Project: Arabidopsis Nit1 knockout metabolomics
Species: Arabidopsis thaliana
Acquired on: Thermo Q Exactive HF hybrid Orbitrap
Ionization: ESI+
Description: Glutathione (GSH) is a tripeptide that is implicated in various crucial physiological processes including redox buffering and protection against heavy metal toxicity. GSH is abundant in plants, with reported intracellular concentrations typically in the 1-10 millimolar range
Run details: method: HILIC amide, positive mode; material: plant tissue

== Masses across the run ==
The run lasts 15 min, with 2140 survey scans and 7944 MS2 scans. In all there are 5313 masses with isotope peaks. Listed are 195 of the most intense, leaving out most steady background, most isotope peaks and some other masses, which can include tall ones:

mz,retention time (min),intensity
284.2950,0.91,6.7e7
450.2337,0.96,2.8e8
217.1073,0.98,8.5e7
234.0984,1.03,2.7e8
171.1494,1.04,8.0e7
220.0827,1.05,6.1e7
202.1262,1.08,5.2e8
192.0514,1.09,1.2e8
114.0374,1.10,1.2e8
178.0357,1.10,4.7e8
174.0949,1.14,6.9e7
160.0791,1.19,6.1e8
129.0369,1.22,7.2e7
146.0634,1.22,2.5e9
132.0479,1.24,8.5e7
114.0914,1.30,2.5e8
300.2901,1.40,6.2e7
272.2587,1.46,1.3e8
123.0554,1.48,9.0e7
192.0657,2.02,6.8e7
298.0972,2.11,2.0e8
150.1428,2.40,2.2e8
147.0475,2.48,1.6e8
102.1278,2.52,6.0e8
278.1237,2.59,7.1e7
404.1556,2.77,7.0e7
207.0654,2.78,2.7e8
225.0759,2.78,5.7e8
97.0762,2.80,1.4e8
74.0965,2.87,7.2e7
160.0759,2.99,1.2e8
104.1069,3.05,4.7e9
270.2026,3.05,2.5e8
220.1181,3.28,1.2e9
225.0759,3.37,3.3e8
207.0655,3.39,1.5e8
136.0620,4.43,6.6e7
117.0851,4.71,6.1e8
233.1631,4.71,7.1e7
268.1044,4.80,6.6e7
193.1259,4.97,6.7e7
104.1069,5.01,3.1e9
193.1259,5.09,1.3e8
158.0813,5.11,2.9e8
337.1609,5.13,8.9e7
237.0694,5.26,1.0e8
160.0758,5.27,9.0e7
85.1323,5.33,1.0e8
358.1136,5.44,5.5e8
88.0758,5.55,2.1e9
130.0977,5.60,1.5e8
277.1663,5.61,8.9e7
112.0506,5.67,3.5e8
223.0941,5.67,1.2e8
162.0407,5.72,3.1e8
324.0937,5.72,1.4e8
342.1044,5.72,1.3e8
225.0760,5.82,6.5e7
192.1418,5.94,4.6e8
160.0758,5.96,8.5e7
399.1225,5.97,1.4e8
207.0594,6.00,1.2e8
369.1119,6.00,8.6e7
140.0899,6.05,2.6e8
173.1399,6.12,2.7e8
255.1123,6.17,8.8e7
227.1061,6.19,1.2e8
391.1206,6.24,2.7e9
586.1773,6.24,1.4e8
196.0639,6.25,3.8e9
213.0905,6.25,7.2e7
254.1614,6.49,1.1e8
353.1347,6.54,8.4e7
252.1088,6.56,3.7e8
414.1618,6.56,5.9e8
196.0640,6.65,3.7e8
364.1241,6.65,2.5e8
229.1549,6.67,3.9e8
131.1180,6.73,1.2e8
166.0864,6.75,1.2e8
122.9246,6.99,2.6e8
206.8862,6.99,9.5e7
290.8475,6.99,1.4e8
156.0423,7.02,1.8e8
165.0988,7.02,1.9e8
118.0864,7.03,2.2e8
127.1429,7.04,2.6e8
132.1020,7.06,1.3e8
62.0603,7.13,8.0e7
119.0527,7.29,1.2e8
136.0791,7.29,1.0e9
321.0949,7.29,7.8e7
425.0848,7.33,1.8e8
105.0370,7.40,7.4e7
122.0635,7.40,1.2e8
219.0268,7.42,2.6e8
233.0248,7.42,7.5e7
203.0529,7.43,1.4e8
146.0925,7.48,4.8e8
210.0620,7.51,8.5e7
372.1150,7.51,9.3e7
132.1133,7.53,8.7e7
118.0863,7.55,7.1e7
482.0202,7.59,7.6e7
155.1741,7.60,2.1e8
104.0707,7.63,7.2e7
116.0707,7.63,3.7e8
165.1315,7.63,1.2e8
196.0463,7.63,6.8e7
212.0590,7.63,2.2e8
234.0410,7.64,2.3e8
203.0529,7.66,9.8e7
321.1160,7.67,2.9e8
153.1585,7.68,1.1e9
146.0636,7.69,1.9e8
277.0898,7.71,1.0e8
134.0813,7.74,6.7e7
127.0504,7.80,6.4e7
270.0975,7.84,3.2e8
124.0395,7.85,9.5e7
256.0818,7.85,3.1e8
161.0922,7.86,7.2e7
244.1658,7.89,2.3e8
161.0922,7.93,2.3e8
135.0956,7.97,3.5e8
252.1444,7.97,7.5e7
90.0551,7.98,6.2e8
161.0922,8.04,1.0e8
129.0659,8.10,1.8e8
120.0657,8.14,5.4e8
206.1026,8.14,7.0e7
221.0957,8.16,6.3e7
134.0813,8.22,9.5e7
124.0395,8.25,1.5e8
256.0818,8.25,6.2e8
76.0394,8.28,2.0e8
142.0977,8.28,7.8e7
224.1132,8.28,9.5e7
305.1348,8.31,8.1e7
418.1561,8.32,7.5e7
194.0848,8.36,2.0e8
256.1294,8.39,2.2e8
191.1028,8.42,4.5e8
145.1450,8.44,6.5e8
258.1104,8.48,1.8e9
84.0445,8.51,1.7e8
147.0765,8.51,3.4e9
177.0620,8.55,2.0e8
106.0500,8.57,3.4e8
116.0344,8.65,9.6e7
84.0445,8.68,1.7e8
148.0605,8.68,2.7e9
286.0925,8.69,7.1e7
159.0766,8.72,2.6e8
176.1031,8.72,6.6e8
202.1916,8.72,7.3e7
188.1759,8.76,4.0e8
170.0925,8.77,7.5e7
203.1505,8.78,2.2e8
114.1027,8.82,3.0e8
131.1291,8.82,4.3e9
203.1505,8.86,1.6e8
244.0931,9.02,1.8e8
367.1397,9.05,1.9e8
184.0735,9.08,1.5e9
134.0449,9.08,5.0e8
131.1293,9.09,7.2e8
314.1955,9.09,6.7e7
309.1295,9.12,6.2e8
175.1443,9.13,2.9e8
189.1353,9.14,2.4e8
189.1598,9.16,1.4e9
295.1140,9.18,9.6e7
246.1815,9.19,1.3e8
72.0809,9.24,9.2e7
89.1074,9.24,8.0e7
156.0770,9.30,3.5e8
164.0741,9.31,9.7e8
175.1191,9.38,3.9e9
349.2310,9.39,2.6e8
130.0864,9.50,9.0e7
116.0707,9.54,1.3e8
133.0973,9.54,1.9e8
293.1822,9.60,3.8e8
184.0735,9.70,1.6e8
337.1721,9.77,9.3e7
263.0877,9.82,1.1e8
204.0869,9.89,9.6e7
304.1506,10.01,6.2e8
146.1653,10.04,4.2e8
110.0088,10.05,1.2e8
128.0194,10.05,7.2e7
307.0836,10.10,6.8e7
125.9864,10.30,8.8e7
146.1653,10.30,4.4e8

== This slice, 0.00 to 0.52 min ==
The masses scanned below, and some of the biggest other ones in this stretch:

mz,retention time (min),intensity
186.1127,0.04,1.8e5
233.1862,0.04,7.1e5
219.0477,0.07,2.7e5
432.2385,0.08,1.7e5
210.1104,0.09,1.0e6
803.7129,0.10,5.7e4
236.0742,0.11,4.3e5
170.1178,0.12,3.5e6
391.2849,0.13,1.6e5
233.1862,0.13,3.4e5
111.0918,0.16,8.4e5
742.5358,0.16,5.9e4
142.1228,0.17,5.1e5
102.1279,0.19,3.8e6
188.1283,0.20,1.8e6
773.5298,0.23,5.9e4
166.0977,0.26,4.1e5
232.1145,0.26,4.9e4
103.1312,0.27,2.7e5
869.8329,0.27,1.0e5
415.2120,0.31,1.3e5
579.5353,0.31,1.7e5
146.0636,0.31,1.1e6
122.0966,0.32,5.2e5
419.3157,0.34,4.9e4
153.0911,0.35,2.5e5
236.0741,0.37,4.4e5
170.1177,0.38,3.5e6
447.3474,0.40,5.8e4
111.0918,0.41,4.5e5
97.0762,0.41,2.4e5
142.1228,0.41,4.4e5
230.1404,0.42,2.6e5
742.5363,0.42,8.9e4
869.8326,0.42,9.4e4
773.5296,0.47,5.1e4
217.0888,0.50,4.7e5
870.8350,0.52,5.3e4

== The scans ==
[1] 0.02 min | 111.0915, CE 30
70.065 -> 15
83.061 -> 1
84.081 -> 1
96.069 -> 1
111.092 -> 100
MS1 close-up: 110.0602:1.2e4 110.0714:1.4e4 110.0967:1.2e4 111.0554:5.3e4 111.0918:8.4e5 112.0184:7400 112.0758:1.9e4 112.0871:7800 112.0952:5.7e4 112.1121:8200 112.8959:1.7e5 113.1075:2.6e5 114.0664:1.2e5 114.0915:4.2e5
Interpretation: The ion is C6H11N2+. Estimated probability 0.99.
Peak formulas, by exact mass: 70.065 C4H8N+ (C2H3N lost); 83.061 C4H7N2+ (C2H4 lost); 84.081 C5H10N+ (HCN lost); 111.092 C6H11N2+ precursor

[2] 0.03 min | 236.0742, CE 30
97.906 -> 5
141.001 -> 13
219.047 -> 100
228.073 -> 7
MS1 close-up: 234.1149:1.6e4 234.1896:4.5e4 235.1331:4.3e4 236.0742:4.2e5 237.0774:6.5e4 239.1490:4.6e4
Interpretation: The ion is C12H14NO2S+. Estimated probability 0.98.
Peak formulas, by exact mass: 141.001 C6H5O2S+ (C6H9N lost); 219.047 C12H11O2S+ (NH3 lost)

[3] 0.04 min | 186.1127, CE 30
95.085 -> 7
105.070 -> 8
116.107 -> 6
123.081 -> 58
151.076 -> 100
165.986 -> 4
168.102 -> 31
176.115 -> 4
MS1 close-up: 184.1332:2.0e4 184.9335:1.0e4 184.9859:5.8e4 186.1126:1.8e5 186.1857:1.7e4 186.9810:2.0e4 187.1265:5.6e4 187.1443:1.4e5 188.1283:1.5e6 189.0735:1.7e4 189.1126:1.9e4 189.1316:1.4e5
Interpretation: The ion is C9H16NO3+. Estimated probability 1.00.
Peak formulas, by exact mass: 95.085 C7H11+ (C2H5NO3 lost); 105.070 C8H9+; 116.107 C6H14NO+ (C3H2O2 lost); 123.081 C8H11O+ (CH5NO2 lost); 151.076 C9H11O2+ (H2O + NH3 lost); 168.102 C9H14NO2+ (H2O lost)

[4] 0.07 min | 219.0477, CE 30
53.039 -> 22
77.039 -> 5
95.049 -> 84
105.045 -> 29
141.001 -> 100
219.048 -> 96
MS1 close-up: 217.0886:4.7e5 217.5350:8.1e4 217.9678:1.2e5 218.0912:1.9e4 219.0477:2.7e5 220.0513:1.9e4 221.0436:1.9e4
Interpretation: Diphenylsulfone, C12H10O2S, [M+H]+, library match (level 2). SMILES O=S(=O)(c1ccccc1)c1ccccc1 Isomers are not excluded.
Peak formulas, by exact mass: 53.039 C4H5+; 77.039 C6H5+ phenyl; 95.049 C6H7O+; 141.001 C6H5O2S+ from *S(=O)(=O)c1ccccc1; 219.048 C12H11O2S+ precursor

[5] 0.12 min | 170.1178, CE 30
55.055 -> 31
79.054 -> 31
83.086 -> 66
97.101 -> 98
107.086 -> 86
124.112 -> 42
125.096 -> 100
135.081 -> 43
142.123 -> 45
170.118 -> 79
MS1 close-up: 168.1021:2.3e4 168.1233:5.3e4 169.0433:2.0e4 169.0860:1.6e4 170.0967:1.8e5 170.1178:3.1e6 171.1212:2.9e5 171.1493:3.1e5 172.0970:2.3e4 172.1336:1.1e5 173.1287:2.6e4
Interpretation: The ion is C9H16NO2+. Estimated probability 1.00.
Peak formulas, by exact mass: 55.055 C4H7+; 79.054 C6H7+ (C3H9NO2 lost); 83.086 C6H11+ (C3H5NO2 lost); 97.101 C7H13+ (C2H3NO2 lost); 107.086 C8H11+ (CH5NO2 lost); 124.112 C8H14N+ (CH2O2 lost); 125.096 C8H13O+ (CH3NO lost); 135.081 C9H11O+ (H2O + NH3 lost); 142.123 C8H16NO+ (CO lost); 170.118 C9H16NO2+ precursor

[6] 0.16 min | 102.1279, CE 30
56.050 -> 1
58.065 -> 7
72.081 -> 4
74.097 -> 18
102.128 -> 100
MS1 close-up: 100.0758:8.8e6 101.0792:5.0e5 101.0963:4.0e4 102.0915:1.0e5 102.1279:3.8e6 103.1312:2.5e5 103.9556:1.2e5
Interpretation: Ion C6H16N+, likely [M+H]+ of C6H15N; structure open. Estimated probability 0.92. Likely class: Organonitrogen compounds.
Candidates for C6H15N [M+H]+, with the chance of each: Triethylamine, CCN(CC)CC 45%; not listed 55%
Peak formulas, by exact mass: 58.065 C3H8N+ (C3H8 lost); 72.081 C4H10N+ (C2H6 lost); 74.097 C4H12N+ (C2H4 lost); 102.128 C6H16N+ precursor

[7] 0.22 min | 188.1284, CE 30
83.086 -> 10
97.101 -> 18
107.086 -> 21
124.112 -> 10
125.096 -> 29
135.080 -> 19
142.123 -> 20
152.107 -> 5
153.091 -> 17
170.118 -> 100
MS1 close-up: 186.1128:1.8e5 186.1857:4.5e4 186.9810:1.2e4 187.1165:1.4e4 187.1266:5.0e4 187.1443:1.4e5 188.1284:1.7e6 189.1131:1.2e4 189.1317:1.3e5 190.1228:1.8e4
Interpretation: Ion C9H18NO3+, likely [M+H]+ of C9H17NO3; structure open. Estimated probability 0.98.
Candidates for C9H17NO3 [M+H]+, with the chance of each: 9-amino-9-oxononanoic acid, NC(=O)CCCCCCCC(=O)O 35%; 8-amino-7-oxononanoic acid, CC(N)C(=O)CCCCCC(=O)O 7%; 8-amino-2-methyl-8-oxooctanoic acid, CC(CCCCCC(N)=O)C(=O)O 5%; not listed 53%
Peak formulas, by exact mass: 83.086 C6H11+; 97.101 C7H13+ (C2H5NO3 lost); 107.086 C8H11+; 124.112 C8H14N+ (CH2O2 + H2O lost); 125.096 C8H13O+ (CH5NO2 lost); 135.080 C9H11O+ (2 H2O + NH3 lost); 142.123 C8H16NO+ (CH2O2 lost); 152.107 C9H14NO+ (2 H2O lost); 153.091 C9H13O2+ (H2O + NH3 lost); 170.118 C9H16NO2+ (H2O lost)

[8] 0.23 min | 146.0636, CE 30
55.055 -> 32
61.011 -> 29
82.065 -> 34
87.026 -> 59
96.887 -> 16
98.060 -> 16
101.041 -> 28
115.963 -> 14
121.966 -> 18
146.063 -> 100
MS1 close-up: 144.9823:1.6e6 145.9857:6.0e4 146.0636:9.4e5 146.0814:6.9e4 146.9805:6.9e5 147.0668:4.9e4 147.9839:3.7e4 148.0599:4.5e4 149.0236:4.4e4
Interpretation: The ion is C6H12NOS+. Estimated probability 0.93.
Peak formulas, by exact mass: 55.055 C4H7+ (C2H5NOS lost); 61.011 C2H5S+ (C4H7NO lost); 82.065 C5H8N+ (CH4OS lost); 87.026 C4H7S+ (C2H5NO lost); 98.060 C5H8NO+ (CH4S lost); 101.041 C5H9S+ (CH3NO lost); 146.063 C6H12NOS+ precursor

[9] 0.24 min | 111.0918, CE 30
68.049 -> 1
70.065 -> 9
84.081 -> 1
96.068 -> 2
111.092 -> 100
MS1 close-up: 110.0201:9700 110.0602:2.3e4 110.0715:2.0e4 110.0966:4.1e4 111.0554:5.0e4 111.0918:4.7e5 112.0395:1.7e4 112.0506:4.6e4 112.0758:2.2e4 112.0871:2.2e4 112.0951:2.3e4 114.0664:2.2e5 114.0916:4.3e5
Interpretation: The ion is C6H11N2+. Estimated probability 1.00.
Peak formulas, by exact mass: 68.049 C4H6N+ (C2H5N lost); 70.065 C4H8N+ (C2H3N lost); 84.081 C5H10N+ (HCN lost); 111.092 C6H11N2+ precursor

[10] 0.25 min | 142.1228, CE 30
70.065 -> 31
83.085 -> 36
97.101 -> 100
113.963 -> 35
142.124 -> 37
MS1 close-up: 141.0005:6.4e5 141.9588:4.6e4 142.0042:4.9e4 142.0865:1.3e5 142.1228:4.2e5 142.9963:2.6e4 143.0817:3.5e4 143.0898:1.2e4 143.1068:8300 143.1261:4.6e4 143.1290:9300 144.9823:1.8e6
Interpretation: The ion is C8H16NO+. Estimated probability 0.99.
Candidates for C8H17NO2 [M+H-H2O]+, with the chance of each: Pregabalin, CC(C)CC(CN)CC(=O)O 14%; not listed 86%
Peak formulas, by exact mass: 70.065 C4H8N+ (C4H8O lost); 83.085 C6H11+ (C2H5NO lost); 97.101 C7H13+ (CH3NO lost); 142.124 C8H16NO+ precursor

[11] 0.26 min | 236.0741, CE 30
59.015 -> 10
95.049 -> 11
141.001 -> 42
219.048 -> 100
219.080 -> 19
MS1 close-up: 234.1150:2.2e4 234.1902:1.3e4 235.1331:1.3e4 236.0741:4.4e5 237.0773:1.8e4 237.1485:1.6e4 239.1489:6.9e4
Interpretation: C12H10O2S, seen as [M+NH4]+; assigned to Diphenylsulfone, O=S(=O)(c1ccccc1)c1ccccc1. Estimated probability 0.94. Likely class: Benzene and substituted derivatives.
Candidates for C12H10O2S [M+NH4]+, with the chance of each: Diphenylsulfone, O=S(=O)(c1ccccc1)c1ccccc1 94%; not listed 6%
Peak formulas, by exact mass: 95.049 C6H7O+; 141.001 C6H5O2S+ from *S(=O)(=O)c1ccccc1; 219.048 C12H11O2S+ (NH3 lost)

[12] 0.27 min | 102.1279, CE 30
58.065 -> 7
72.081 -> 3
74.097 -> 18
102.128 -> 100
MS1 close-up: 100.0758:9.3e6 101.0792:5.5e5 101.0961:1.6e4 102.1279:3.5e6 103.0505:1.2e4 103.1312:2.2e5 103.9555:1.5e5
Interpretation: Ion C6H16N+, likely [M+H]+ of C6H15N; structure open. Estimated probability 0.92. Likely class: Organonitrogen compounds.
Candidates for C6H15N [M+H]+, with the chance of each: Triethylamine, CCN(CC)CC 45%; not listed 55%
Peak formulas, by exact mass: 58.065 C3H8N+ (C3H8 lost); 72.081 C4H10N+ (C2H6 lost); 74.097 C4H12N+ (C2H4 lost); 102.128 C6H16N+ precursor

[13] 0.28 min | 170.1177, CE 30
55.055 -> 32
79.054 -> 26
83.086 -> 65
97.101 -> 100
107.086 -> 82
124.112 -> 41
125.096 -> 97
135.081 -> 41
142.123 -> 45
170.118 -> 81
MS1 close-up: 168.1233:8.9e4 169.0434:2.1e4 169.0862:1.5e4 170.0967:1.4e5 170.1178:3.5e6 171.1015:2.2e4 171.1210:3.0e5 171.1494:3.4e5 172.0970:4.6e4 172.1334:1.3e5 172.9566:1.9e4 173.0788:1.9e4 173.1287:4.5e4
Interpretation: The ion is C9H16NO2+. Estimated probability 1.00.
Peak formulas, by exact mass: 55.055 C4H7+; 79.054 C6H7+ (C3H9NO2 lost); 83.086 C6H11+ (C3H5NO2 lost); 97.101 C7H13+ (C2H3NO2 lost); 107.086 C8H11+ (CH5NO2 lost); 124.112 C8H14N+ (CH2O2 lost); 125.096 C8H13O+ (CH3NO lost); 135.081 C9H11O+ (H2O + NH3 lost); 142.123 C8H16NO+ (CO lost); 170.118 C9H16NO2+ precursor

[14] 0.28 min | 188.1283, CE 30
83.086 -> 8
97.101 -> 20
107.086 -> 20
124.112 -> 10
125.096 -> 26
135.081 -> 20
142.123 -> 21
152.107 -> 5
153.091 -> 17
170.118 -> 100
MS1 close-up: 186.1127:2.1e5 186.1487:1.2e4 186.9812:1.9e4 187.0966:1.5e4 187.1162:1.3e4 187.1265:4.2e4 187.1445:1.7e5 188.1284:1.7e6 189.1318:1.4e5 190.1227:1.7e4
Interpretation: Ion C9H18NO3+, likely [M+H]+ of C9H17NO3; structure open. Estimated probability 0.98.
Candidates for C9H17NO3 [M+H]+, with the chance of each: 9-amino-9-oxononanoic acid, NC(=O)CCCCCCCC(=O)O 35%; 8-amino-7-oxononanoic acid, CC(N)C(=O)CCCCCC(=O)O 7%; 8-amino-2-methyl-8-oxooctanoic acid, CC(CCCCCC(N)=O)C(=O)O 5%; not listed 53%
Peak formulas, by exact mass: 83.086 C6H11+; 97.101 C7H13+ (C2H5NO3 lost); 107.086 C8H11+; 124.112 C8H14N+ (CH2O2 + H2O lost); 125.096 C8H13O+ (CH5NO2 lost); 135.081 C9H11O+ (2 H2O + NH3 lost); 142.123 C8H16NO+ (CH2O2 lost); 152.107 C9H14NO+ (2 H2O lost); 153.091 C9H13O2+ (H2O + NH3 lost); 170.118 C9H16NO2+ (H2O lost)

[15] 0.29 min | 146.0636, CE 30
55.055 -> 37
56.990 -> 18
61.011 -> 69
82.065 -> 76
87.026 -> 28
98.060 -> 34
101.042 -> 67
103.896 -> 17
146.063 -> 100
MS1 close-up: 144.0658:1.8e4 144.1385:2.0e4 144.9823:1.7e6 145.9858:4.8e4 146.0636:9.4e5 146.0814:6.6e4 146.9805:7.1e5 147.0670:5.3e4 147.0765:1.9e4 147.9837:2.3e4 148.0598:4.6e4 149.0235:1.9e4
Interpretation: The ion is C6H12NOS+. Estimated probability 1.00.
Peak formulas, by exact mass: 55.055 C4H7+ (C2H5NOS lost); 61.011 C2H5S+ (C4H7NO lost); 82.065 C5H8N+ (CH4OS lost); 87.026 C4H7S+ (C2H5NO lost); 98.060 C5H8NO+ (CH4S lost); 101.042 C5H9S+ (CH3NO lost); 146.063 C6H12NOS+ precursor

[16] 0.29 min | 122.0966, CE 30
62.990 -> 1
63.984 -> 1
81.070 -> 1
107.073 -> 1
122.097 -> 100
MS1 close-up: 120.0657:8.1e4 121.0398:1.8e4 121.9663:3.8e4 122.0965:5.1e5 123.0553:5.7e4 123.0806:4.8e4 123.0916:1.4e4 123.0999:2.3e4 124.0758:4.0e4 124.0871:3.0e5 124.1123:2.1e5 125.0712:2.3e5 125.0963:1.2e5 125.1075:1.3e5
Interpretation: The ion is C8H12N+. Estimated probability 1.00.
Peak formulas, by exact mass: 81.070 C6H9+ (C2H3N lost); 107.073 C7H9N+•; 122.097 C8H12N+ precursor

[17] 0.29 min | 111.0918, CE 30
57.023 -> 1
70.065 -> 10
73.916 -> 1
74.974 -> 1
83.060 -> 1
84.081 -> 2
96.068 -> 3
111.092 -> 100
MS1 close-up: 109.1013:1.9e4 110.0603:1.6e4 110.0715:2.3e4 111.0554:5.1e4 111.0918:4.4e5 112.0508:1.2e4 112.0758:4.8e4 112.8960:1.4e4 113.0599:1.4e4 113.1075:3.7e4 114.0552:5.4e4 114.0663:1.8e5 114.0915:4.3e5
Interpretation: The ion is C6H11N2+. Estimated probability 0.99.
Peak formulas, by exact mass: 70.065 C4H8N+ (C2H3N lost); 83.060 C4H7N2+ (C2H4 lost); 84.081 C5H10N+ (HCN lost); 111.092 C6H11N2+ precursor

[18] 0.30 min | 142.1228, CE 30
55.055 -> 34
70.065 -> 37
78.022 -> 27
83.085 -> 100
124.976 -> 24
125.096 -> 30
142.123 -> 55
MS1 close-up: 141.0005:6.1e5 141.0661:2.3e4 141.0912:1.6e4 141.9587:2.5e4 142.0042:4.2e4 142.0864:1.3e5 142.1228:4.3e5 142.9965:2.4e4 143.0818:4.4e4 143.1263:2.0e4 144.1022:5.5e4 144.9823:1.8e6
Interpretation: The ion is C8H16NO+. Estimated probability 1.00.
Peak formulas, by exact mass: 55.055 C4H7+ (C4H9NO lost); 70.065 C4H8N+ (C4H8O lost); 83.085 C6H11+ (C2H5NO lost); 125.096 C8H13O+ (NH3 lost); 142.123 C8H16NO+ precursor

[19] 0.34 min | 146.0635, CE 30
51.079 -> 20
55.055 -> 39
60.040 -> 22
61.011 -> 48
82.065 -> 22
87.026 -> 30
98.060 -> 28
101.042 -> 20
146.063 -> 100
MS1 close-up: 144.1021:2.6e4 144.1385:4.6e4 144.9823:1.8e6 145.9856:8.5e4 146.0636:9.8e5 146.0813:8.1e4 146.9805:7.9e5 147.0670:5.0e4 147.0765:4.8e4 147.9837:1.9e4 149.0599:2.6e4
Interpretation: The ion is C6H12NOS+. Estimated probability 0.93.
Candidates for C6H11NOS [M+H]+, with the chance of each: 5-methylsulfinylpentyl nitrile, C[S+]([O-])CCCCC#N 55%; not listed 45%
Peak formulas, by exact mass: 55.055 C4H7+ (C2H5NOS lost); 61.011 C2H5S+ (C4H7NO lost); 82.065 C5H8N+ (CH4OS lost); 87.026 C4H7S+ (C2H5NO lost); 98.060 C5H8NO+ (CH4S lost); 101.042 C5H9S+ (CH3NO lost); 146.063 C6H12NOS+ precursor

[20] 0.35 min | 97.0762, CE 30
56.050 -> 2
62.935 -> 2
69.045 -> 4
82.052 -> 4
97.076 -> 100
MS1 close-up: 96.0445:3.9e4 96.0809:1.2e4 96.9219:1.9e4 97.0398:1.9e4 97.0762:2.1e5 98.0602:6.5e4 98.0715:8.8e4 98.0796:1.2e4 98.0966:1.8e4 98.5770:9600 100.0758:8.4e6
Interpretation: The ion is C5H9N2+. Estimated probability 0.99.
Peak formulas, by exact mass: 56.050 C3H6N+ (C2H3N lost); 69.045 C3H5N2+ (C2H4 lost); 97.076 C5H9N2+ precursor

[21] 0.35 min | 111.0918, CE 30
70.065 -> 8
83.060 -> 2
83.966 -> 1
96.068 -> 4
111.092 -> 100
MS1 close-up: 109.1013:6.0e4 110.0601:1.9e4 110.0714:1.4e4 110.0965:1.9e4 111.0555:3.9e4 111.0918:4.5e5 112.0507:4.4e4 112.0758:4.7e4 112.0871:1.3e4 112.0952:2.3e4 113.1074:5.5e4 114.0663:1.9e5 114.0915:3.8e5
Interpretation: The ion is C6H11N2+. Estimated probability 0.99.
Peak formulas, by exact mass: 70.065 C4H8N+ (C2H3N lost); 83.060 C4H7N2+ (C2H4 lost); 111.092 C6H11N2+ precursor

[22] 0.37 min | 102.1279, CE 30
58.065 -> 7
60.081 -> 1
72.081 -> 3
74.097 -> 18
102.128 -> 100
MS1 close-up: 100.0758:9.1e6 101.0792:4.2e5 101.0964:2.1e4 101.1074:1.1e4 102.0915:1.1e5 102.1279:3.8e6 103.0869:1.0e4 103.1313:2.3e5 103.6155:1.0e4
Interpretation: Ion C6H16N+, likely [M+H]+ of C6H15N; structure open. Estimated probability 0.92. Likely class: Organonitrogen compounds.
Candidates for C6H15N [M+H]+, with the chance of each: Triethylamine, CCN(CC)CC 45%; not listed 55%
Peak formulas, by exact mass: 58.065 C3H8N+ (C3H8 lost); 60.081 C3H10N+ (C3H6 lost); 72.081 C4H10N+ (C2H6 lost); 74.097 C4H12N+ (C2H4 lost); 102.128 C6H16N+ precursor

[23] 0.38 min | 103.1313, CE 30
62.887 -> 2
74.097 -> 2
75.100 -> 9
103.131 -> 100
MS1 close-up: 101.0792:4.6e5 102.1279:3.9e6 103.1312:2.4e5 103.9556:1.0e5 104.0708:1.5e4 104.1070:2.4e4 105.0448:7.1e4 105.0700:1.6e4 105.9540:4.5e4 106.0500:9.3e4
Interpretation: The ion is C6H16N+. What was isolated is the M+1 isotope of that ion.

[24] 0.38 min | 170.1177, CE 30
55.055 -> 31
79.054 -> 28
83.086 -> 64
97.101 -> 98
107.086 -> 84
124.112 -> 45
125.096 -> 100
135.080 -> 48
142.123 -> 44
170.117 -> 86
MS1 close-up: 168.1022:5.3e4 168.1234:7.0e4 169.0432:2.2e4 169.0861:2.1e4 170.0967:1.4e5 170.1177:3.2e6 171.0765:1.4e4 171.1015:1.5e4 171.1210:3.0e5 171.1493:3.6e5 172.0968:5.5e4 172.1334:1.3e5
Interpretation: The ion is C9H16NO2+. Estimated probability 1.00.
Peak formulas, by exact mass: 55.055 C4H7+; 79.054 C6H7+ (C3H9NO2 lost); 83.086 C6H11+ (C3H5NO2 lost); 97.101 C7H13+ (C2H3NO2 lost); 107.086 C8H11+ (CH5NO2 lost); 124.112 C8H14N+ (CH2O2 lost); 125.096 C8H13O+ (CH3NO lost); 135.080 C9H11O+ (H2O + NH3 lost); 142.123 C8H16NO+ (CO lost); 170.117 C9H16NO2+ precursor

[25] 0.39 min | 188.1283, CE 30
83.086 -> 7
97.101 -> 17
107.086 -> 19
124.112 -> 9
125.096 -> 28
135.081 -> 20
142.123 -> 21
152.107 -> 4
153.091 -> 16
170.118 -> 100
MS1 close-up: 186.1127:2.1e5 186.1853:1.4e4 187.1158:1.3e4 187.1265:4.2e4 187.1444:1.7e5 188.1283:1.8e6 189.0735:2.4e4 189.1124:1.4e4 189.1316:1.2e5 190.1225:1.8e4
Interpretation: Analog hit: Azelaic acid | O=C(O)CCCCCCCC(=O)O | [M+H]+ | delta -0.9840 | +HN -O. Ion C9H18NO3+, neutral C9H17NO3. Suggests O replaced by NH (such as acid to amide). The formula is firmer than the structure.
Peak formulas, by exact mass: 83.086 C6H11+; 97.101 C7H13+ (C2H5NO3 lost); 107.086 C8H11+; 124.112 C8H14N+ (CH2O2 + H2O lost); 125.096 C8H13O+ (CH5NO2 lost); 135.081 C9H11O+ (2 H2O + NH3 lost); 142.123 C8H16NO+ (CH2O2 lost); 152.107 C9H14NO+ (2 H2O lost); 153.091 C9H13O2+ (H2O + NH3 lost); 170.118 C9H16NO2+ (H2O lost)

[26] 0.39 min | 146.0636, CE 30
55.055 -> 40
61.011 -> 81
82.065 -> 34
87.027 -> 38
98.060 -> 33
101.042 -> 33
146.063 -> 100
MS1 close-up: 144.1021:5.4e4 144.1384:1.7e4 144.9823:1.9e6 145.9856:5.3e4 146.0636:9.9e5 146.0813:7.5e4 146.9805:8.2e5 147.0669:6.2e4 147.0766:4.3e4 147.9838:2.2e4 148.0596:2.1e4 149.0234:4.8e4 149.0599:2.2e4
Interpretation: The ion is C6H12NOS+. Estimated probability 0.93.
Peak formulas, by exact mass: 55.055 C4H7+ (C2H5NOS lost); 61.011 C2H5S+ (C4H7NO lost); 82.065 C5H8N+ (CH4OS lost); 87.027 C4H7S+ (C2H5NO lost); 98.060 C5H8NO+ (CH4S lost); 101.042 C5H9S+ (CH3NO lost); 146.063 C6H12NOS+ precursor

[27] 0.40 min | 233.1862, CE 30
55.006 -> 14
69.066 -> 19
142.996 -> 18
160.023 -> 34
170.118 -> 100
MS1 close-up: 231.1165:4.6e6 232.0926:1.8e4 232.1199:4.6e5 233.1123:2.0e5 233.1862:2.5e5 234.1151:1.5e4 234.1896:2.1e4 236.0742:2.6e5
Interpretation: Best ion formula, uncertain: C11H25N2O3+. Estimated probability 0.54.
Peak formulas, by exact mass: 170.118 C9H16NO2+

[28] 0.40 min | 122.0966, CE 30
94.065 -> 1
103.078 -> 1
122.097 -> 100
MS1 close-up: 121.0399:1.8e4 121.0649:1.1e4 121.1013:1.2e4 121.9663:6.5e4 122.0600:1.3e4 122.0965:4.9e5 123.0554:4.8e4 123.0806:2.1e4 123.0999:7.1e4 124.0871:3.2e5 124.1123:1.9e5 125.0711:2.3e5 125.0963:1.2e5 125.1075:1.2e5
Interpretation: The ion is C8H12N+. A better scan would help confirm this. Estimated probability 0.96.
Peak formulas, by exact mass: 94.065 C6H8N+ (C2H4 lost); 122.097 C8H12N+ precursor

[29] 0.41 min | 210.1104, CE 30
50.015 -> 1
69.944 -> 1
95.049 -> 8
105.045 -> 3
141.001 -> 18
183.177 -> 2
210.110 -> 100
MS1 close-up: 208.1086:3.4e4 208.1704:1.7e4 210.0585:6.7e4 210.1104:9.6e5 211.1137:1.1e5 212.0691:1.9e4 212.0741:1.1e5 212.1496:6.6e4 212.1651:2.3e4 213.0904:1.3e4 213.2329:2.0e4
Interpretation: Best ion formula, uncertain: C9H17NNaO3+. Another ion of the same compound would help confirm this.

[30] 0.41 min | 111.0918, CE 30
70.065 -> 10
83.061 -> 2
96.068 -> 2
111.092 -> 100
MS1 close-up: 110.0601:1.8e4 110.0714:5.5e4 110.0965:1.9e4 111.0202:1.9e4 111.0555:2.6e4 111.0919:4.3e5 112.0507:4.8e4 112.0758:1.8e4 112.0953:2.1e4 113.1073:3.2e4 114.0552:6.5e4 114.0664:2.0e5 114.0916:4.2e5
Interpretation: The ion is C6H11N2+. Estimated probability 0.99.
Peak formulas, by exact mass: 70.065 C4H8N+ (C2H3N lost); 83.061 C4H7N2+ (C2H4 lost); 111.092 C6H11N2+ precursor

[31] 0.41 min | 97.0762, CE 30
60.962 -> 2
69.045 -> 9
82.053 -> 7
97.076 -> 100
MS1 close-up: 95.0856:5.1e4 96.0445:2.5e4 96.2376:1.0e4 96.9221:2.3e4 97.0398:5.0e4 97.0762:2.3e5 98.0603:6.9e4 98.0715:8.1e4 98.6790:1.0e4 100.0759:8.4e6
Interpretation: Ion C5H9N2+, likely [M+H]+ of C5H8N2; structure open. Estimated probability 0.84.
Candidates for C5H8N2 [M+H]+, with the chance of each: 2-ethyl-1H-imidazole, CCc1ncc[nH]1 43%; 5-ethyl-1H-imidazole, CCc1cnc[nH]1 12%; 5-ethyl-1,2-dihydroimidazole, CCC1=C=NCN1 5%; 1-ethylimidazole, CCn1ccnc1 4%; not listed 36%
Peak formulas, by exact mass: 69.045 C3H5N2+ (C2H4 lost); 97.076 C5H9N2+ precursor

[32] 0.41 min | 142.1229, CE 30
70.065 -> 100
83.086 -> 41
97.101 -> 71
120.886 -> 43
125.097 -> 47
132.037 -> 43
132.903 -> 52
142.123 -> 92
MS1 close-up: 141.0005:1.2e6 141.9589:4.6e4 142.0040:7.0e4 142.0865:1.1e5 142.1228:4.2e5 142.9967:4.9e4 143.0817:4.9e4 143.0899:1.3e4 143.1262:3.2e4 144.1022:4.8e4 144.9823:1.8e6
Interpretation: The ion is C8H16NO+. Estimated probability 1.00.
Candidates for C8H17NO2 [M+H-H2O]+, with the chance of each: Pregabalin, CC(C)CC(CN)CC(=O)O 18%; 3-aminooctanoic acid, CCCCCC(N)CC(=O)O 3%; not listed 79%
Peak formulas, by exact mass: 70.065 C4H8N+ (C4H8O lost); 83.086 C6H11+ (C2H5NO lost); 97.101 C7H13+ (CH3NO lost); 125.097 C8H13O+ (NH3 lost); 142.123 C8H16NO+ precursor

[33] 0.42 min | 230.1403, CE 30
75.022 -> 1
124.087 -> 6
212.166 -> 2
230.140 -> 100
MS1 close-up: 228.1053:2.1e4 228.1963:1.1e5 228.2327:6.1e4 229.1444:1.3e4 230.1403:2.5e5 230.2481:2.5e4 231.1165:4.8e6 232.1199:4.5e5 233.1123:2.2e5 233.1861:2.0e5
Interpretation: Best ion formula, uncertain: C12H16N5+. Estimated probability 0.51.
Peak formulas, by exact mass: 124.087 C6H10N3+; 230.140 C12H16N5+ precursor

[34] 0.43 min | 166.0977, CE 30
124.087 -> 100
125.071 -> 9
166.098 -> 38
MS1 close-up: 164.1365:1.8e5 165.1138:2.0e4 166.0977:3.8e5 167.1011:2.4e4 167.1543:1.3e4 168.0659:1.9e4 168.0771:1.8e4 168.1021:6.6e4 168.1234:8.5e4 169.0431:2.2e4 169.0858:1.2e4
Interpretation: Ion C8H12N3O+, likely [M+H]+ of C8H11N3O; structure open. Estimated probability 0.85.
Peak formulas, by exact mass: 124.087 C6H10N3+ (C2H2O lost); 125.071 C6H9N2O+ (C2H3N lost); 166.098 C8H12N3O+ precursor

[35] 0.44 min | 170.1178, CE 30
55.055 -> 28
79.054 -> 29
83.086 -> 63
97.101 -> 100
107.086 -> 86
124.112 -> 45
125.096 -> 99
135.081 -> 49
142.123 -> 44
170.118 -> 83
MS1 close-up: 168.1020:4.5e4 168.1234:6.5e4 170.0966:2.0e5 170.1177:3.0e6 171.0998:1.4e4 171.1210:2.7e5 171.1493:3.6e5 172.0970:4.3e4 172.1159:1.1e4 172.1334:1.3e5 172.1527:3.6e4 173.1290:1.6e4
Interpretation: The ion is C9H16NO2+. Estimated probability 1.00.
Peak formulas, by exact mass: 55.055 C4H7+; 79.054 C6H7+ (C3H9NO2 lost); 83.086 C6H11+ (C3H5NO2 lost); 97.101 C7H13+ (C2H3NO2 lost); 107.086 C8H11+ (CH5NO2 lost); 124.112 C8H14N+ (CH2O2 lost); 125.096 C8H13O+ (CH3NO lost); 135.081 C9H11O+ (H2O + NH3 lost); 142.123 C8H16NO+ (CO lost); 170.118 C9H16NO2+ precursor

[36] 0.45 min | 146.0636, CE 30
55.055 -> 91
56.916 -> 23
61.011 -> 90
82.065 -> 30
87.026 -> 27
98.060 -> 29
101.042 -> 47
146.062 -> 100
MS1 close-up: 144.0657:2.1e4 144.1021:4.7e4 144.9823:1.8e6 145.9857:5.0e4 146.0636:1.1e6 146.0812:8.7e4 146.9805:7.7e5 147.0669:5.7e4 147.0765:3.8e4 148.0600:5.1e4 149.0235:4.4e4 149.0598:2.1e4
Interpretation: The ion is C6H12NOS+. Estimated probability 1.00.
Peak formulas, by exact mass: 55.055 C4H7+ (C2H5NOS lost); 61.011 C2H5S+ (C4H7NO lost); 82.065 C5H8N+ (CH4OS lost); 87.026 C4H7S+ (C2H5NO lost); 98.060 C5H8NO+ (CH4S lost); 101.042 C5H9S+ (CH3NO lost); 146.062 C6H12NOS+ precursor

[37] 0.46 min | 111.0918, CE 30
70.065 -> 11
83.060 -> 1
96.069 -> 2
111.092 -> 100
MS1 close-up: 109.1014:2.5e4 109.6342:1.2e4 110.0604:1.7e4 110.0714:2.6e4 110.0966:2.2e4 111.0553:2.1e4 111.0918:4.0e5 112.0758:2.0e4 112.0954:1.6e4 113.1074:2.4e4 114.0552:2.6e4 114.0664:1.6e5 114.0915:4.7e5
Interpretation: The ion is C6H11N2+. Estimated probability 0.99.
Peak formulas, by exact mass: 70.065 C4H8N+ (C2H3N lost); 83.060 C4H7N2+ (C2H4 lost); 111.092 C6H11N2+ precursor

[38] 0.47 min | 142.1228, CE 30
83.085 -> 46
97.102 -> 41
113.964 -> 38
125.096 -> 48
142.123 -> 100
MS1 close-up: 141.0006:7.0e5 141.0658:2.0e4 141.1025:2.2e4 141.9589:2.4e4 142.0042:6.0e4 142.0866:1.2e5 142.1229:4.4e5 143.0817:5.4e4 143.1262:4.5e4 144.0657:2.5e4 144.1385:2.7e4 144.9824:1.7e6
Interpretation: The ion is C8H16NO+. Estimated probability 0.99.
Peak formulas, by exact mass: 83.085 C6H11+ (C2H5NO lost); 97.102 C7H13+ (CH3NO lost); 125.096 C8H13O+ (NH3 lost); 142.123 C8H16NO+ precursor

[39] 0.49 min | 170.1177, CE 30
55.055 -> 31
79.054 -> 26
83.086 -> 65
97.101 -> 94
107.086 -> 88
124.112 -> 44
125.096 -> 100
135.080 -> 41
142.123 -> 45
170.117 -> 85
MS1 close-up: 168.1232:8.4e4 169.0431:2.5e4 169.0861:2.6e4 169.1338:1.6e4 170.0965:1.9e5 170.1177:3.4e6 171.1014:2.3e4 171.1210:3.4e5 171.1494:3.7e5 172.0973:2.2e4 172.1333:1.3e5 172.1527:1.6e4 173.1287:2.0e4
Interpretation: The ion is C9H16NO2+. Estimated probability 1.00.
Peak formulas, by exact mass: 55.055 C4H7+; 79.054 C6H7+ (C3H9NO2 lost); 83.086 C6H11+ (C3H5NO2 lost); 97.101 C7H13+ (C2H3NO2 lost); 107.086 C8H11+ (CH5NO2 lost); 124.112 C8H14N+ (CH2O2 lost); 125.096 C8H13O+ (CH3NO lost); 135.080 C9H11O+ (H2O + NH3 lost); 142.123 C8H16NO+ (CO lost); 170.117 C9H16NO2+ precursor

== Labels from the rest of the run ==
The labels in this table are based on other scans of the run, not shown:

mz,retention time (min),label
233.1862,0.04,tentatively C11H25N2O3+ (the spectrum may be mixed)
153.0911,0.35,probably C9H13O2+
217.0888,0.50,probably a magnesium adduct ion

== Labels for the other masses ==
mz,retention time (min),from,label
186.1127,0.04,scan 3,C9H16NO3+
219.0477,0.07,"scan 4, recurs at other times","putatively Diphenylsulfone, C12H10O2S [M+H]+, usually a lab contaminant (perhaps background, or a peak's tail)"
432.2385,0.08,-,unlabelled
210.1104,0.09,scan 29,tentatively C9H17NNaO3+
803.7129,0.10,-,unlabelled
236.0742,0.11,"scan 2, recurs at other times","C12H14NO2S+ (perhaps background, or a peak's tail)"
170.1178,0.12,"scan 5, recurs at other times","C9H16NO2+ (perhaps background, or a peak's tail)"
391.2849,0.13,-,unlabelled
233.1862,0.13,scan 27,tentatively C11H25N2O3+
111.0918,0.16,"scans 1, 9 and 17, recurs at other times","C6H11N2+ (perhaps background, or a peak's tail)"
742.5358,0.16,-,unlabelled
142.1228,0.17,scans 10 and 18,C8H16NO+
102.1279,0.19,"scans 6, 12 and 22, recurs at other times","probably C6H15N [M+H]+ (perhaps background, or a peak's tail)"
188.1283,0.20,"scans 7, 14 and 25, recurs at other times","probably C9H17NO3 [M+H]+ (perhaps background, or a peak's tail)"
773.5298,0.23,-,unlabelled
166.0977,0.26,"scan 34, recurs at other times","probably C8H11N3O [M+H]+ (perhaps background, or a peak's tail)"
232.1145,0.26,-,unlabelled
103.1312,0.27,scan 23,perhaps an isotope peak of C6H16N+
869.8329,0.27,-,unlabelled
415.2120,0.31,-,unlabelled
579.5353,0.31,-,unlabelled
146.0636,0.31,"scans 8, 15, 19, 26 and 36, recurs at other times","C6H12NOS+ (perhaps background, or a peak's tail)"
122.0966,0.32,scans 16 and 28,C8H12N+
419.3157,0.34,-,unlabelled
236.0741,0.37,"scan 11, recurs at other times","Diphenylsulfone, C12H10O2S [M+NH4]+, usually a lab contaminant (perhaps background, or a peak's tail)"
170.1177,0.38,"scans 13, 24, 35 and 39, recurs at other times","C9H16NO2+ (perhaps background, or a peak's tail)"
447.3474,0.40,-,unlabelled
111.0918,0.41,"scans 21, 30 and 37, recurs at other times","C6H11N2+ (perhaps background, or a peak's tail)"
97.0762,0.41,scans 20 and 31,probably C5H8N2 [M+H]+
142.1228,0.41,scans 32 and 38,C8H16NO+
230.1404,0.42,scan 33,tentatively C12H16N5+
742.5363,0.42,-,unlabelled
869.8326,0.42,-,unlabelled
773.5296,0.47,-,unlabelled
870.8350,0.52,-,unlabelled